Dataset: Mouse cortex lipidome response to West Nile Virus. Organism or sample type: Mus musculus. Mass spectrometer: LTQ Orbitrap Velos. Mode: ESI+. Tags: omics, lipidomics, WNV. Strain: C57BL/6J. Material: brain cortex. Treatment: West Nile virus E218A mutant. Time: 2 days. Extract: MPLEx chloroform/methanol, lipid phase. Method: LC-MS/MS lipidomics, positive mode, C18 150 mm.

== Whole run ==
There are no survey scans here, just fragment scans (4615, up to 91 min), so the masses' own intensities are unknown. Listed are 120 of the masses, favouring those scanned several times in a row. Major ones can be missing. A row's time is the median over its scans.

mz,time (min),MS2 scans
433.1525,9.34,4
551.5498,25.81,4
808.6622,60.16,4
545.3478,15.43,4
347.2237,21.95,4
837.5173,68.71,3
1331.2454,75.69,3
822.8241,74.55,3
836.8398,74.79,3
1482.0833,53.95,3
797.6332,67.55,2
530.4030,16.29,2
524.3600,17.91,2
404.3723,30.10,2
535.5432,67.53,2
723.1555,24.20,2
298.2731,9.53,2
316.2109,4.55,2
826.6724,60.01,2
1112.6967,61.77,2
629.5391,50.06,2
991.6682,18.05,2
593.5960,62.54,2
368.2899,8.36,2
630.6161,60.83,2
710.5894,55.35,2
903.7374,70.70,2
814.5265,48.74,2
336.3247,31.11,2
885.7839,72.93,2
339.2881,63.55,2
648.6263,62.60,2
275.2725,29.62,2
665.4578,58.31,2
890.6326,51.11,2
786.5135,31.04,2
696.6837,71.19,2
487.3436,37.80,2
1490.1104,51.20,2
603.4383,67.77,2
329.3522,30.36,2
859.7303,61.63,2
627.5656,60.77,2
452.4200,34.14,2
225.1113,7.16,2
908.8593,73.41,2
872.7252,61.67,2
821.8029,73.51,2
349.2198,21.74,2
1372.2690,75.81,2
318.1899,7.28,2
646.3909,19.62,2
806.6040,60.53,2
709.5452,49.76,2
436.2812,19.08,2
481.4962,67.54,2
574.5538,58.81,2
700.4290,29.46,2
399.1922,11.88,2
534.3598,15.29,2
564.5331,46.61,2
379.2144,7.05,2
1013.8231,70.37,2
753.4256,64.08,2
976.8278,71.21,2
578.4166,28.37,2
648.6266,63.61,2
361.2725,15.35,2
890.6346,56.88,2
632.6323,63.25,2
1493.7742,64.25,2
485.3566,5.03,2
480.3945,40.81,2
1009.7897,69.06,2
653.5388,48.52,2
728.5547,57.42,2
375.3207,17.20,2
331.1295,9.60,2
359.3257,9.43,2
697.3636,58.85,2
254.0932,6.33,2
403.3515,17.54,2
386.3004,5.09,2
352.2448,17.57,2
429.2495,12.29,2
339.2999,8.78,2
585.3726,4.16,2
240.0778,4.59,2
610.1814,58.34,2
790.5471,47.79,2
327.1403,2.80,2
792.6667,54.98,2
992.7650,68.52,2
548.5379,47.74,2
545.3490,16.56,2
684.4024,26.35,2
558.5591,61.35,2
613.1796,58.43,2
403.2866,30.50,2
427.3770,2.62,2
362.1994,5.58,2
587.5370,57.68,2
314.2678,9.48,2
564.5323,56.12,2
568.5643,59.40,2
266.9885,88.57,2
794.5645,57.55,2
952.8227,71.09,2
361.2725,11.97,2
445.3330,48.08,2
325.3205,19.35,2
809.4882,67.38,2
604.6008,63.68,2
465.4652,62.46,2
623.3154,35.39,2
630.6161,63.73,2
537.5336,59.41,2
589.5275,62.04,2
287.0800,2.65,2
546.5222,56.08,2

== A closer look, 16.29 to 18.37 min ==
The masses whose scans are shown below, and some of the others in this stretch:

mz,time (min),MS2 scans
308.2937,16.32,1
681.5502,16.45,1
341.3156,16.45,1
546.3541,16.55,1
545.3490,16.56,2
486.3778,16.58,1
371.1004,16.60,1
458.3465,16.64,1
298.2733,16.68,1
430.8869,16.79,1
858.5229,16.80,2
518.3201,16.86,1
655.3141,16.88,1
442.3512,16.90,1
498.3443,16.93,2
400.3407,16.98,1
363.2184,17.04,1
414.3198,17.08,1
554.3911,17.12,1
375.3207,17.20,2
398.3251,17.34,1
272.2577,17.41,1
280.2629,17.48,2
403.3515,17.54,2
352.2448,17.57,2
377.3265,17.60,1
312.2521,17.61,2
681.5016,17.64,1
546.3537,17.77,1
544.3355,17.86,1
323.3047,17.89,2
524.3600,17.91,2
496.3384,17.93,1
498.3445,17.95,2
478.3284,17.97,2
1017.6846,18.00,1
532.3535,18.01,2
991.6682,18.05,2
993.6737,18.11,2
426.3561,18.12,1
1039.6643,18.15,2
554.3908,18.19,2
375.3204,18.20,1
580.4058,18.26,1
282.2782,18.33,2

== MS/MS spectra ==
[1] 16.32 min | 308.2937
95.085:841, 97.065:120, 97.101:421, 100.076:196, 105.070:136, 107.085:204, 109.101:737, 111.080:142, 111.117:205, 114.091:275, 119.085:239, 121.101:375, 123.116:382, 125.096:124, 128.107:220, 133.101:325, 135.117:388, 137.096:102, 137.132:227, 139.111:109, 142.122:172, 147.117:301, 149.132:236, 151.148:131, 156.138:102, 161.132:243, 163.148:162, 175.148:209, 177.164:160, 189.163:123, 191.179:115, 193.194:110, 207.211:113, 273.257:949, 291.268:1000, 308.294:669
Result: Peaks explained: 291.268 C20H35O+, 273.257 C20H33+, 135.117 C10H15+, 109.101 C8H13+, 97.101 C7H13+, 95.085 C7H11+. Likely the lipid FA 20:2 amide (C20H37NO, [M+H]+).

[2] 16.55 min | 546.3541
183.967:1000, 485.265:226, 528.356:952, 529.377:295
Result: Composition C28H53NO7P+; not identified further. This scan alone may not settle the call. Some main peaks are unassigned, so the spectrum may be mixed.

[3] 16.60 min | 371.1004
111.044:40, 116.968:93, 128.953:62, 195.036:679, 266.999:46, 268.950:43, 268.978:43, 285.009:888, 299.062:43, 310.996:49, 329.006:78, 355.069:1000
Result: Likely siloxane background ion.

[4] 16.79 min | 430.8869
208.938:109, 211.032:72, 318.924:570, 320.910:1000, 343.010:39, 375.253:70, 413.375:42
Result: Likely inorganic or metal-containing ion. This scan alone may not settle the call.

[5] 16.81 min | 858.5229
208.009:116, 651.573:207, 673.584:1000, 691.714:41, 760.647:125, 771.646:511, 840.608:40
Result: Composition C46H78NNaO10P+; not identified further. This scan alone may not settle the call.

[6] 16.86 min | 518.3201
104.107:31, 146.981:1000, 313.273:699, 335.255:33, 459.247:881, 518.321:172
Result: Tentatively the lipid LPC 16:0 (C24H50NO7P, [M+Na]+).

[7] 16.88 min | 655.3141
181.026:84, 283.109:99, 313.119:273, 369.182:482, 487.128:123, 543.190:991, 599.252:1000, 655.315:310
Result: Tentative formulas, best first: C40H44N2NaO5+, score 0.25. Precursor loses C4H8 to 599.252.

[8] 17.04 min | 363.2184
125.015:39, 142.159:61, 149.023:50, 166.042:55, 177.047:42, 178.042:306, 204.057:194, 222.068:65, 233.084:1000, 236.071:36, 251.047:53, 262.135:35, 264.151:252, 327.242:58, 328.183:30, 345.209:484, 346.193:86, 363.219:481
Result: Ion C21H32ClN2O+, likely [M+H]+ of C21H31ClN2O; structure open.

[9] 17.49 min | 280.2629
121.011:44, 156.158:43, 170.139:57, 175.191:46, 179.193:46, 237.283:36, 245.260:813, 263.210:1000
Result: Composition C18H34NO+; not identified further. This scan alone may not settle the call. Some main peaks are unassigned, so the spectrum may be mixed.

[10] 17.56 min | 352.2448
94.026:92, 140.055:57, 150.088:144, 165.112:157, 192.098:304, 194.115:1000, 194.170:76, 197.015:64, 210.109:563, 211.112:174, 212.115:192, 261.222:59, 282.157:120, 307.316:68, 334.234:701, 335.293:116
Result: Tentative formulas, best first: C18H35NNaO4+, score 0.24. Precursor loses H2O to 334.234.

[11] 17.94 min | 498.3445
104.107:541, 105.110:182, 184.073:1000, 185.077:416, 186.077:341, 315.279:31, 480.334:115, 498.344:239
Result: Composition C24H51NO7P+; not identified further. Likely class: Glycerophospholipids. What was isolated is the M+2 isotope of that ion.

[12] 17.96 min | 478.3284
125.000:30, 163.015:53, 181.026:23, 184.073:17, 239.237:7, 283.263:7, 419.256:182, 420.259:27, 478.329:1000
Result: Composition C24H49NO6P+; not identified further. Likely class: Glycerophospholipids.

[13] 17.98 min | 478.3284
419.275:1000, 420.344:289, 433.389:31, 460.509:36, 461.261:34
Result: Composition C24H49NO6P+; not identified further. This scan alone may not settle the call.

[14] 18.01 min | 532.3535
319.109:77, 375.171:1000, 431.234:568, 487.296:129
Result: Tentative formulas, best first: C31H51NO4P+, score 0.76. If right, neutral C31H50NO4P, [M+H]+. Precursor loses C2H7N to 487.296.

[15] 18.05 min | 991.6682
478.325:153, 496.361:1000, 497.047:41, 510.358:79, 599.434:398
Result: Composition C48H101N2O14P2+; not identified further. This scan alone may not settle the call.

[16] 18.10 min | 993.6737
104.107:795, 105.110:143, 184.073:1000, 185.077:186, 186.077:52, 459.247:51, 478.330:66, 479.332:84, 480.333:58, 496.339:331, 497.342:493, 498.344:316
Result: Ion formula probably C48H101N2O14P2+. What was isolated is the M+2 isotope of that ion.

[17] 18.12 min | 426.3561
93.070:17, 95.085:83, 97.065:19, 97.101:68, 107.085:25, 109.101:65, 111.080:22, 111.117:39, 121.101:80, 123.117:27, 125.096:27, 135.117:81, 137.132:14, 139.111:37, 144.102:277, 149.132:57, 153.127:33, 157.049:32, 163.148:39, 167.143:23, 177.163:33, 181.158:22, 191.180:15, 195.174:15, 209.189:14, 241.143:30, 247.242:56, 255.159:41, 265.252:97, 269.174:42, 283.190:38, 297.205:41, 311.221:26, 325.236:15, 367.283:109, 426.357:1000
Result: Peaks explained: 367.283 C22H39O4+, 144.102 C7H14NO2+. Composition C25H48NO4+; not identified further. Likely class: Fatty Acyls.

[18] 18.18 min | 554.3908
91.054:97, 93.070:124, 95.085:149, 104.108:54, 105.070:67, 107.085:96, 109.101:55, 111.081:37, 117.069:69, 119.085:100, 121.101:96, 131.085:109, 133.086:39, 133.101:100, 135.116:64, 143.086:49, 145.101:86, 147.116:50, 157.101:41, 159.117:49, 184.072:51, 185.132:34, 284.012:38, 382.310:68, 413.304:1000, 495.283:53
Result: Low-mass fragments fit 133.101 C10H13+, 131.085 C10H11+, 119.085 C9H11+, 95.085 C7H11+, 93.070 C7H9+.

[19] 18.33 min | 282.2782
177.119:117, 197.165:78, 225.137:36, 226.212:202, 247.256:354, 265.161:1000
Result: Composition C18H36NO+; not identified further. Some main peaks are unassigned, so the spectrum may be mixed.

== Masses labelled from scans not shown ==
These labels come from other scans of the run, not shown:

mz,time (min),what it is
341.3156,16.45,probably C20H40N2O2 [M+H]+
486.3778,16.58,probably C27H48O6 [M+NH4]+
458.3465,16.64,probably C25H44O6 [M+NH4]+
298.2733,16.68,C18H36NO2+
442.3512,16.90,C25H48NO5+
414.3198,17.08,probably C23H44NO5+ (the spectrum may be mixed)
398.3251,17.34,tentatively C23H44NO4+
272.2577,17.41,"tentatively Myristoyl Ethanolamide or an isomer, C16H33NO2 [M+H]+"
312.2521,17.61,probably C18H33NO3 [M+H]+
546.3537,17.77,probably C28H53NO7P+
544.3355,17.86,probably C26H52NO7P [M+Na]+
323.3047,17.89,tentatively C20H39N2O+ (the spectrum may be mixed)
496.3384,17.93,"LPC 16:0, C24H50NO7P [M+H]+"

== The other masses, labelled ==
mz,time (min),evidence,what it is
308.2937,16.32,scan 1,"likely FA 20:2 amide, C20H37NO [M+H]+"
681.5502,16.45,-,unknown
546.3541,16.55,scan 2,probably C28H53NO7P+ (the spectrum may be mixed)
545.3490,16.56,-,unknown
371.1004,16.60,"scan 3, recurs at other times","probably a siloxane background ion (perhaps background, or a peak's tail)"
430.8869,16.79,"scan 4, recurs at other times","probably an inorganic or metal-containing ion (perhaps background, or a peak's tail)"
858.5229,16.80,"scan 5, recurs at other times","probably C46H78NNaO10P+ (perhaps background, or a peak's tail)"
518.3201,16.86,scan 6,"tentatively LPC 16:0, C24H50NO7P [M+Na]+"
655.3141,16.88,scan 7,unknown
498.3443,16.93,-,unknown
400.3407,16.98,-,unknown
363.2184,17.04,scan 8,probably C21H31ClN2O [M+H]+
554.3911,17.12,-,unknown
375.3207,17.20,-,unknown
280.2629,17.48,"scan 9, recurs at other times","probably C18H34NO+ (the spectrum may be mixed) (perhaps background, or a peak's tail)"
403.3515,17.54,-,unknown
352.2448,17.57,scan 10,unknown
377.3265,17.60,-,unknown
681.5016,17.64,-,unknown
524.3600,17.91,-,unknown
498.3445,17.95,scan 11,perhaps an isotope peak of C24H51NO7P+
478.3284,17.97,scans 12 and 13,C24H49NO6P+
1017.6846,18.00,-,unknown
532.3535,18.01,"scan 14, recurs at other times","unknown (perhaps background, or a peak's tail)"
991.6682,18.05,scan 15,probably C48H101N2O14P2+
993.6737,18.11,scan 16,perhaps an isotope peak of C48H101N2O14P2+
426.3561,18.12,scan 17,C25H48NO4+
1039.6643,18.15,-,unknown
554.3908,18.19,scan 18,unknown
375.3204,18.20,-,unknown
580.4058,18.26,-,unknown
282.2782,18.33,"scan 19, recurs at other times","probably C18H36NO+ (the spectrum may be mixed) (perhaps background, or a peak's tail)"